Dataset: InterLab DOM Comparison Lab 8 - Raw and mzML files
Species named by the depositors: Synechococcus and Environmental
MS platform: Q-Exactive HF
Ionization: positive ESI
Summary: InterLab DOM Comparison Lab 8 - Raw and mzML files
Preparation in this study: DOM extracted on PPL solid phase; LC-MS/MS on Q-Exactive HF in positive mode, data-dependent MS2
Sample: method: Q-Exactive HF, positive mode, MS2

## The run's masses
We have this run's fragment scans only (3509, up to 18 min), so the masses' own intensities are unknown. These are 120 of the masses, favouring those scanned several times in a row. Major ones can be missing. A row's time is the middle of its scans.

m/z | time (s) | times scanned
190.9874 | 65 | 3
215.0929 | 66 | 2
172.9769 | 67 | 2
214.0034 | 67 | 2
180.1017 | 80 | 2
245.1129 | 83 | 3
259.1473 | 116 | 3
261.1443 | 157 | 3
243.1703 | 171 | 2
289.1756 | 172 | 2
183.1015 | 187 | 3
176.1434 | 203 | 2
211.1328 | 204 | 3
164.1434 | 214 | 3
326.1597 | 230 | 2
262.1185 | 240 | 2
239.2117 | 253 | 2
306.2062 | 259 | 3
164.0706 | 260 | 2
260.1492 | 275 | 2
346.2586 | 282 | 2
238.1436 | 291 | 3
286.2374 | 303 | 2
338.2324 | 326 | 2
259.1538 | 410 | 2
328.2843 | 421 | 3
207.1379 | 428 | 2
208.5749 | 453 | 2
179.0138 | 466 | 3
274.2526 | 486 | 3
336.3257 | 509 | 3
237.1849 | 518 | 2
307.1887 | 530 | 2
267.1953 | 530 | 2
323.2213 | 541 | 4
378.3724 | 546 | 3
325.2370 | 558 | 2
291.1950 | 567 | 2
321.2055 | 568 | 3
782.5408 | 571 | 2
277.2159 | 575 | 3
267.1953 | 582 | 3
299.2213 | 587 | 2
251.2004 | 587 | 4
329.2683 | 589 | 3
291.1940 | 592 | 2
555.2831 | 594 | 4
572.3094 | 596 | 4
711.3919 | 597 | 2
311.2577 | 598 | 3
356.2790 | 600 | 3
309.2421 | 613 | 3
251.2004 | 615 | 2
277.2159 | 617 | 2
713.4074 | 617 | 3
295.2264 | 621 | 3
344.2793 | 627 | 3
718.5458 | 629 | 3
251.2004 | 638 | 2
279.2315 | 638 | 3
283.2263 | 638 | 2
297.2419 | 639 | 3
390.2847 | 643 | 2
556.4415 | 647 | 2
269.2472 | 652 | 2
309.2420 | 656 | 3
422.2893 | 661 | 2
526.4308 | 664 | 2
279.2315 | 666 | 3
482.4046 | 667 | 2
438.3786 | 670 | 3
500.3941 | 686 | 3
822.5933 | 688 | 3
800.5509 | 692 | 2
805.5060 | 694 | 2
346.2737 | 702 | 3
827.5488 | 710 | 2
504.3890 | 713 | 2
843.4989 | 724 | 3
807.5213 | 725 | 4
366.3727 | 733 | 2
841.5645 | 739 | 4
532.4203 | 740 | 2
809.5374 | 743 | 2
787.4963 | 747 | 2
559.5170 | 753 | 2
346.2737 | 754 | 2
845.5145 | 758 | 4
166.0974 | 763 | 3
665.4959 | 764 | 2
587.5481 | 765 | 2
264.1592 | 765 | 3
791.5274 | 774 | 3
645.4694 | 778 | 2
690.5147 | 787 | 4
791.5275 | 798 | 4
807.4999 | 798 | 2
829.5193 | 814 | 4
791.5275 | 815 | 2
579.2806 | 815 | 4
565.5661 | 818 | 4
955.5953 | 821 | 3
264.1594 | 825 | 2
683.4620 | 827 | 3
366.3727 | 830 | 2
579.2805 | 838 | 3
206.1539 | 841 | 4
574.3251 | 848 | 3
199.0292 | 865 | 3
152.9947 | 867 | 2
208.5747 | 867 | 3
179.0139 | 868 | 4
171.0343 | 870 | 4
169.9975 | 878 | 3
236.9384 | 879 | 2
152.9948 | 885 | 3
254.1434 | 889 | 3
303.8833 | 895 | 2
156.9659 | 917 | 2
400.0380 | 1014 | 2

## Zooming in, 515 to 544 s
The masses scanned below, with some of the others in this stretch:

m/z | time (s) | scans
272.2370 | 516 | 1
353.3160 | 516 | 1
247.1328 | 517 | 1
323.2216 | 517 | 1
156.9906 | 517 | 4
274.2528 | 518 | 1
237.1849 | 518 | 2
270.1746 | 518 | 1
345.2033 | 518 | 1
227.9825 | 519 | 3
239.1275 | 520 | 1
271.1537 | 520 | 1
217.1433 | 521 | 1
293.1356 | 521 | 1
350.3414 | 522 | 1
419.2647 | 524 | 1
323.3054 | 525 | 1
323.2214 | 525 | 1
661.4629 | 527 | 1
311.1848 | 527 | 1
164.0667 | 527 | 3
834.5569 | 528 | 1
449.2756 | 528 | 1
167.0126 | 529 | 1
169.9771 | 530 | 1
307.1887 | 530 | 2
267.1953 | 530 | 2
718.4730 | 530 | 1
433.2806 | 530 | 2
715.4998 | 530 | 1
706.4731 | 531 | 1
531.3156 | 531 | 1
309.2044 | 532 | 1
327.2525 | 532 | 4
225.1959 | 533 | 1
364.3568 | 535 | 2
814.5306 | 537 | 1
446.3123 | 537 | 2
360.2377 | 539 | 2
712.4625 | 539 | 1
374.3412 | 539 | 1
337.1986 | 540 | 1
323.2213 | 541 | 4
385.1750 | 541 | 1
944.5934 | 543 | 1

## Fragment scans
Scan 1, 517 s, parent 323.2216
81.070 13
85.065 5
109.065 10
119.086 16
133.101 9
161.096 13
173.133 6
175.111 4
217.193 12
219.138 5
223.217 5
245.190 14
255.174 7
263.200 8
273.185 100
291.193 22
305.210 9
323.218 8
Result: The ion is C19H31O4+. Confidence 0.99.
Peaks:
m/z 81.070 C6H9+
m/z 85.065 C5H9O+
m/z 109.065 C7H9O+
m/z 119.086 C9H11+
m/z 133.101 C10H13+ (loss of C9H18O4)
m/z 161.096 C11H13O+ (loss of C8H18O3)
m/z 173.133 C13H17+ (loss of C6H14O4)
m/z 175.111 C12H15O+ (loss of C7H16O3)
m/z 219.138 C14H19O2+ (loss of C5H12O2)
m/z 245.190 C17H25O+ (loss of C2H6O3)
m/z 255.174 C18H23O+
m/z 273.185 C18H25O2+

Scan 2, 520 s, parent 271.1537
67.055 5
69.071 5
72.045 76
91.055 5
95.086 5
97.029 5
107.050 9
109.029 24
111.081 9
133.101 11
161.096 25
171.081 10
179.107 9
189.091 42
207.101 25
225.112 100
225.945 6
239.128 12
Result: C14H23O5+; most likely C14H22O5 as [M+H]+. No structure assigned. Confidence 0.94.
Peaks:
m/z 67.055 C5H7+
m/z 69.071 C5H9+
m/z 91.055 C7H7+ (loss of C7H16O5)
m/z 95.086 C7H11+ (loss of C7H12O5)
m/z 97.029 C5H5O2+ (loss of C9H18O3)
m/z 107.050 C7H7O+ (loss of C7H16O4)
m/z 109.029 C6H5O2+ (loss of C8H18O3)
m/z 111.081 C7H11O+ (loss of C7H12O4)
m/z 133.101 C10H13+ (loss of C4H10O5)
m/z 161.096 C11H13O+
m/z 171.081 C12H11O+
m/z 179.107 C11H15O2+ (loss of C3H8O3)
m/z 189.091 C12H13O2+
m/z 207.101 C12H15O3+
m/z 225.112 C12H17O4+ (loss of C2H6O)
m/z 239.128 C13H19O4+ (loss of CH4O)

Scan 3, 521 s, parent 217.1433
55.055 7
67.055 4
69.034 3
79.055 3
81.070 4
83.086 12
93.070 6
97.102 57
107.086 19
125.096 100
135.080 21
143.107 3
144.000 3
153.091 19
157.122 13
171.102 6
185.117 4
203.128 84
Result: [M+H]+ of C11H20O4, probably Dimethyl azelate, COC(=O)CCCCCCCC(=O)OC. Confidence 0.71. Likely class: Fatty Acyls.
Peaks:
m/z 55.055 C4H7+ (loss of C7H14O4)
m/z 81.070 C6H9+ (loss of C5H12O4)
m/z 83.086 C6H11+ (loss of C5H10O4)
m/z 93.070 C7H9+
m/z 97.102 C7H13+ (loss of C4H8O4)
m/z 107.086 C8H11+
m/z 125.096 C8H13O+ (loss of C3H8O3)
m/z 135.080 C9H11O+
m/z 153.091 C9H13O2+
m/z 157.122 C9H17O2+ (loss of C2H4O2)
m/z 171.102 C9H15O3+ (loss of C2H6O)
m/z 203.128 C10H19O4+ (loss of CH2)
Structure candidates for C11H20O4 [M+H]+, most likely first:
Dimethyl azelate, COC(=O)CCCCCCCC(=O)OC: 71%
10-Methoxy-10-oxodecanoic acid, COC(=O)CCCCCCCCC(=O)O: 4%
something else: 25%

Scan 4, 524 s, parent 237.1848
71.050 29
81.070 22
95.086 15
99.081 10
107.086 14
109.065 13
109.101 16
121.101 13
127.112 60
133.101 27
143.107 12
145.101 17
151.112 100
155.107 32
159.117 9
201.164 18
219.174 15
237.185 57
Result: The ion is C15H25O2+. Confidence 1.00.
Peaks:
m/z 71.050 C4H7O+ (loss of C11H18O)
m/z 81.070 C6H9+ (loss of C9H16O2)
m/z 95.086 C7H11+ (loss of C8H14O2)
m/z 99.081 C6H11O+ (loss of C9H14O)
m/z 107.086 C8H11+ (loss of C7H14O2)
m/z 109.065 C7H9O+ (loss of C8H16O)
m/z 109.101 C8H13+ (loss of C7H12O2)
m/z 121.101 C9H13+ (loss of C6H12O2)
m/z 127.112 C8H15O+ (loss of C7H10O)
m/z 133.101 C10H13+ (loss of C5H12O2)
m/z 143.107 C8H15O2+ (loss of C7H10)
m/z 151.112 C10H15O+ (loss of C5H10O)
m/z 155.107 C9H15O2+ (loss of C6H10)
m/z 159.117 C12H15+
m/z 201.164 C15H21+ (loss of 2 H2O)
m/z 219.174 C15H23O+ (loss of H2O)
m/z 237.185 precursor

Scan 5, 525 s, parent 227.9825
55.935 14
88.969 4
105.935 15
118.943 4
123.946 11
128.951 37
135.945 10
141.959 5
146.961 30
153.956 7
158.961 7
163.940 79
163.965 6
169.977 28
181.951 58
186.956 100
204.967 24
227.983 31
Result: Likely inorganic or metal-containing ion. Confidence 0.80.

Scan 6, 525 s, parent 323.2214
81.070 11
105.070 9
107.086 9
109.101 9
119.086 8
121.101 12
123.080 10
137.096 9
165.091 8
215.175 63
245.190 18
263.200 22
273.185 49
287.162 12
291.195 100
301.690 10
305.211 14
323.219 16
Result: The ion is C19H31O4+.

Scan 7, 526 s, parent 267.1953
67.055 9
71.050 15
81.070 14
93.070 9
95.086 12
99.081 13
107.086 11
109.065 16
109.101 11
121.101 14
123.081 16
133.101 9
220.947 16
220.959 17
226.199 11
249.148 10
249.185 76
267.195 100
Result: The ion is C16H27O3+. Confidence 1.00.
Peaks:
m/z 67.055 C5H7+
m/z 71.050 C4H7O+ (loss of C12H20O2)
m/z 81.070 C6H9+ (loss of C10H18O3)
m/z 93.070 C7H9+ (loss of C9H18O3)
m/z 95.086 C7H11+ (loss of C9H16O3)
m/z 99.081 C6H11O+ (loss of C10H16O2)
m/z 107.086 C8H11+ (loss of C8H16O3)
m/z 109.065 C7H9O+ (loss of C9H18O2)
m/z 109.101 C8H13+ (loss of C8H14O3)
m/z 121.101 C9H13+ (loss of C7H14O3)
m/z 123.081 C8H11O+ (loss of C8H16O2)
m/z 133.101 C10H13+ (loss of C6H14O3)
m/z 249.185 C16H25O2+ (loss of H2O)
m/z 267.195 precursor

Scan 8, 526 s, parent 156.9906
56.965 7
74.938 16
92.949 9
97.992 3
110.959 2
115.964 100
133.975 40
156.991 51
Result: Likely inorganic or metal-containing ion. Confidence 0.80.

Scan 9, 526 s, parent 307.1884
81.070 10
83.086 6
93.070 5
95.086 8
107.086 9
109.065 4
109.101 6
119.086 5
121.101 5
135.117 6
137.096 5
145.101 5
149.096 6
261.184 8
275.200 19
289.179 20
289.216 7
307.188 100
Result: Precursor loses H2O to 289.179, CH2O2 to 261.184. By mass alone: 145.101 C11H13+, 135.117 C10H15+, 121.101 C9H13+, 109.101 C8H13+, 109.065 C7H9O+, 107.086 C8H11+, 95.086 C7H11+, 93.070 C7H9+, 83.086 C6H11+, 81.070 C6H9+.

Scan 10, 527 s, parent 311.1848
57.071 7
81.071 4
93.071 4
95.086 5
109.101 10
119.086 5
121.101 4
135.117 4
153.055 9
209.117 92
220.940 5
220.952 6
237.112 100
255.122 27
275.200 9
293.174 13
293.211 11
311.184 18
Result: The ion is C17H27O5+. Confidence 0.99.
Peaks:
m/z 57.071 C4H9+
m/z 81.071 C6H9+
m/z 95.086 C7H11+
m/z 109.101 C8H13+
m/z 119.086 C9H11+ (loss of C8H16O5)
m/z 121.101 C9H13+ (loss of C8H14O5)
m/z 153.055 C8H9O3+ (loss of C9H18O2)
m/z 209.117 C12H17O3+ (loss of C5H10O2)
m/z 237.112 C13H17O4+ (loss of C4H10O)
m/z 255.122 C13H19O5+ (loss of C4H8)
m/z 311.184 precursor

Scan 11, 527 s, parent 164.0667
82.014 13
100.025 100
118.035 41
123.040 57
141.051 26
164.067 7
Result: Probably not a sample metabolite as such: magnesium adduct ion, MgC6H10N3O+. Confidence 0.56.

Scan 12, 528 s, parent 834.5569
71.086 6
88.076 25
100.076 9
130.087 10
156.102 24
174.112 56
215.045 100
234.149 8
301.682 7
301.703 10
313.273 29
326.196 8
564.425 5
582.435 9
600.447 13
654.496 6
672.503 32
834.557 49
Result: By mass alone: 174.112 C8H16NO3+, 156.102 C8H14NO2+, 130.087 C6H12NO2+, 100.076 C5H10NO+, 88.076 C4H10NO+.

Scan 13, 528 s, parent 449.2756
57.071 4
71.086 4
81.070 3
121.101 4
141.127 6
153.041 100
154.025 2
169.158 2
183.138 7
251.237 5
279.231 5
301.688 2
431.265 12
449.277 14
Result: Ion formula probably C23H37N4O5+. Confidence 0.51.
Peaks:
m/z 57.071 C4H9+
m/z 71.086 C5H11+
m/z 121.101 C9H13+
m/z 141.127 C9H17O+
m/z 153.041 C5H5N4O2+
m/z 183.138 C11H19O2+
m/z 251.237 C17H31O+ (loss of C6H6N4O4)
m/z 279.231 C18H31O2+ (loss of C5H6N4O3)
m/z 431.265 C23H35N4O4+ (loss of H2O)
m/z 449.277 precursor

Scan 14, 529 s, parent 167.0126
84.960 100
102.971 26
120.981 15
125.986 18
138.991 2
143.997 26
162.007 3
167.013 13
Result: Likely inorganic or metal-containing ion. Confidence 0.80.

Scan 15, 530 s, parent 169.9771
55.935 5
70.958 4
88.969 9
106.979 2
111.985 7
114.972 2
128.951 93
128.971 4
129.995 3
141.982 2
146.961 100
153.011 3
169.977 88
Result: Likely inorganic or metal-containing ion. Confidence 0.80.

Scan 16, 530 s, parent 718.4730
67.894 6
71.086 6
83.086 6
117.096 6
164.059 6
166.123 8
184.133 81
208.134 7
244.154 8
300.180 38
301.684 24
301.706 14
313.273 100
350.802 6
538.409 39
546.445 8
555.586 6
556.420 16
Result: By mass alone: 166.123 C10H16NO+, 83.086 C6H11+, 71.086 C5H11+.

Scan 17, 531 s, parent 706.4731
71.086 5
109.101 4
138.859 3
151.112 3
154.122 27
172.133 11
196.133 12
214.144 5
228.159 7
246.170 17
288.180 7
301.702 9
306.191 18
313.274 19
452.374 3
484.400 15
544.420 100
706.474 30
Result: C36H68NO12+; most likely C36H67NO12 as [M+H]+. No structure assigned. Confidence 0.85.
Peaks:
m/z 71.086 C5H11+
m/z 154.122 C9H16NO+
m/z 172.133 C9H18NO2+
m/z 196.133 C11H18NO2+
m/z 214.144 C11H20NO3+
m/z 228.159 C12H22NO3+
m/z 246.170 C12H24NO4+
m/z 288.180 C14H26NO5+
m/z 306.191 C14H28NO6+
m/z 313.274 C19H37O3+
m/z 484.400 C28H54NO5+
m/z 544.420 C30H58NO7+ (loss of C6H10O5)
m/z 706.474 precursor

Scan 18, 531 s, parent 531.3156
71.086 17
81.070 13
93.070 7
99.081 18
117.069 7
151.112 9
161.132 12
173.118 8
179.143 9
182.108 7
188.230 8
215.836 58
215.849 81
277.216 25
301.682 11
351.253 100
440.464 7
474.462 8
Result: Tentatively the lipid MGMG 18:3;O (C27H46O10, [M+H]+). A better scan would help confirm this. Confidence 0.54.
Peaks:
m/z 71.086 C5H11+
m/z 81.070 C6H9+
m/z 93.070 C7H9+
m/z 99.081 C6H11O+
m/z 117.069 C9H9+
m/z 151.112 C10H15O+
m/z 161.132 C12H17+
m/z 173.118 C9H17O3+
m/z 179.143 C12H19O+
m/z 277.216 C18H29O2+
m/z 351.253 C21H35O4+ (loss of C6H12O6)

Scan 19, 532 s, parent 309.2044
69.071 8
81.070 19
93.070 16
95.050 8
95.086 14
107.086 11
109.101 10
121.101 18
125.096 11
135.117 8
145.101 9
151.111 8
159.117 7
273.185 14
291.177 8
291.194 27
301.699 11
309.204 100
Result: Precursor loses H2O to 291.194, 2 H2O to 273.185. By mass alone: 159.117 C12H15+, 145.101 C11H13+, 135.117 C10H15+, 125.096 C8H13O+, 121.101 C9H13+, 109.101 C8H13+, 107.086 C8H11+, 95.086 C7H11+, 93.070 C7H9+, 81.070 C6H9+.

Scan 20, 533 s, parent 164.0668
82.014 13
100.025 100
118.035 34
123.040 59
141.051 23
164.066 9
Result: Probably not a sample metabolite as such: magnesium adduct ion, MgC6H10N3O+. Confidence 0.56.

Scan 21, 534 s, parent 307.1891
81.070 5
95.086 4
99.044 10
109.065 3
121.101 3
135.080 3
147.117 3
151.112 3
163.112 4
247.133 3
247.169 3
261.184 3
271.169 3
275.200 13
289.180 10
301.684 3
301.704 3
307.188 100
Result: Precursor loses H2O to 289.180, 2 H2O to 271.169, CH2O2 to 261.184, C2H4O2 to 247.169. By mass alone: 163.112 C11H15O+, 151.112 C10H15O+, 147.117 C11H15+, 135.080 C9H11O+, 121.101 C9H13+, 109.065 C7H9O+, 99.044 C5H7O2+, 95.086 C7H11+, 81.070 C6H9+. Formula candidates: C13H28ClN4O2+ 0.19. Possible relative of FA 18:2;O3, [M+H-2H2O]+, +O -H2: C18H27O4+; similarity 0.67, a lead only.

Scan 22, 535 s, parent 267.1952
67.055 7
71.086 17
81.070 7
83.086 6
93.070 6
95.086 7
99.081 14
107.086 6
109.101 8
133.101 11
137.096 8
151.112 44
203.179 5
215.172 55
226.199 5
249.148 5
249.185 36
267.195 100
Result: The ion is C16H27O3+. Confidence 1.00.
Peaks:
m/z 67.055 C5H7+
m/z 71.086 C5H11+ (loss of C11H16O3)
m/z 81.070 C6H9+ (loss of C10H18O3)
m/z 83.086 C6H11+ (loss of C10H16O3)
m/z 93.070 C7H9+ (loss of C9H18O3)
m/z 95.086 C7H11+ (loss of C9H16O3)
m/z 99.081 C6H11O+ (loss of C10H16O2)
m/z 107.086 C8H11+ (loss of C8H16O3)
m/z 109.101 C8H13+ (loss of C8H14O3)
m/z 133.101 C10H13+ (loss of C6H14O3)
m/z 137.096 C9H13O+ (loss of C7H14O2)
m/z 151.112 C10H15O+ (loss of C6H12O2)
m/z 203.179 C15H23+ (loss of CH2O2 + H2O)
m/z 249.185 C16H25O2+ (loss of H2O)
m/z 267.195 precursor
Structure candidates for C16H26O3 [M+H]+, most likely first:
5-Pentyl-2-furanheptanoic acid, CCCCCc1ccc(CCCCCCC(=O)O)o1: 10%
3,4-Dimethyl-5-propyl-2-furanheptanoic acid, CCCc1oc(CCCCCCC(=O)O)c(C)c1C: 3%
something else: 87%

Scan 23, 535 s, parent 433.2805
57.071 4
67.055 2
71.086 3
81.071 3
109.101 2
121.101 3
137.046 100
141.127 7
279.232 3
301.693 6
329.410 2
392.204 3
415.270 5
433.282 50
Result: Ion formula probably C23H37N4O4+. Confidence 0.61.
Peaks:
m/z 137.046 C5H5N4O+
m/z 141.127 C9H17O+
m/z 415.270 C23H35N4O3+ (loss of H2O)
m/z 433.282 precursor

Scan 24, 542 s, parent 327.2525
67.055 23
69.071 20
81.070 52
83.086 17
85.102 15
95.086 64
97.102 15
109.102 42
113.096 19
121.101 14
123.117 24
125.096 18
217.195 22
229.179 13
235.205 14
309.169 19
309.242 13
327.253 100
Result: The ion is C19H35O4+. Confidence 1.00.
Peaks:
m/z 67.055 C5H7+
m/z 69.071 C5H9+
m/z 81.070 C6H9+
m/z 83.086 C6H11+
m/z 85.102 C6H13+
m/z 95.086 C7H11+
m/z 97.102 C7H13+
m/z 109.102 C8H13+
m/z 113.096 C7H13O+
m/z 121.101 C9H13+
m/z 123.117 C9H15+
m/z 125.096 C8H13O+
m/z 217.195 C16H25+
m/z 229.179 C13H25O3+ (loss of C6H10O)
m/z 235.205 C16H27O+ (loss of C3H8O3)
m/z 327.253 precursor

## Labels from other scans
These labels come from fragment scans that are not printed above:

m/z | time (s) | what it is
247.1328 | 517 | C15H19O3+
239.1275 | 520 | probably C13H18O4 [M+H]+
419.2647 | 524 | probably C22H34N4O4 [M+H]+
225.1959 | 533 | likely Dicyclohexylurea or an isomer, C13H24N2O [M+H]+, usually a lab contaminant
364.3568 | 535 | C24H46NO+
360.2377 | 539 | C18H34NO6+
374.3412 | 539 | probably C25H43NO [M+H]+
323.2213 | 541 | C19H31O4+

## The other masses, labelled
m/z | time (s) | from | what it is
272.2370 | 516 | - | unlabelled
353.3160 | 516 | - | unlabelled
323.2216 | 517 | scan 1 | C19H31O4+
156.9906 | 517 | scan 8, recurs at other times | probably an inorganic or metal-containing ion (perhaps background, or a peak's tail)
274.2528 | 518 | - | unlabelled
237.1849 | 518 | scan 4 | C15H25O2+
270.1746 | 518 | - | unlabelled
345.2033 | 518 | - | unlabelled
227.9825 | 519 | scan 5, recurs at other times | probably an inorganic or metal-containing ion (perhaps background, or a peak's tail)
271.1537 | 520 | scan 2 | probably C14H22O5 [M+H]+
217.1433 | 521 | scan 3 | likely Dimethyl azelate, C11H20O4 [M+H]+
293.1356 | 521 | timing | probably [M+Na]+ of the molecule that gives 271.1537 (C14H22O5)
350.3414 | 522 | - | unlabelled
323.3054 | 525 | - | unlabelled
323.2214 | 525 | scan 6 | probably C19H31O4+
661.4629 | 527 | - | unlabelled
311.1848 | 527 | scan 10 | C17H27O5+
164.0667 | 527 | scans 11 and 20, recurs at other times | probably a magnesium adduct ion (perhaps background, or a peak's tail)
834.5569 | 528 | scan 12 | unlabelled
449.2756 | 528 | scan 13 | tentatively C23H37N4O5+
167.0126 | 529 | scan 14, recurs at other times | probably an inorganic or metal-containing ion (perhaps background, or a peak's tail)
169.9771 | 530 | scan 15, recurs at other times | probably an inorganic or metal-containing ion (perhaps background, or a peak's tail)
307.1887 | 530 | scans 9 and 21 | unlabelled
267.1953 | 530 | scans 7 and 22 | C16H27O3+
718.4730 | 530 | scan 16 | unlabelled
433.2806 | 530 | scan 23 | tentatively C23H37N4O4+
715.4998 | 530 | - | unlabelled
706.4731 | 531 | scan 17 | probably C36H67NO12 [M+H]+
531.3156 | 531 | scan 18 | tentatively MGMG 18:3;O, C27H46O10 [M+H]+
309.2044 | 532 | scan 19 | unlabelled
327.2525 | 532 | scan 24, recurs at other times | C19H35O4+ (perhaps background, or a peak's tail)
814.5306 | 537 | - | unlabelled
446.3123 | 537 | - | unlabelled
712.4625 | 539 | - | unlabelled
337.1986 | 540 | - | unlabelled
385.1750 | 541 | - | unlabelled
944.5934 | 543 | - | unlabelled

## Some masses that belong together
- At 520 s, 2 masses probably come from one molecule, C14H22O5: 271.1537 [M+H]+ and 293.1356 [M+Na]+.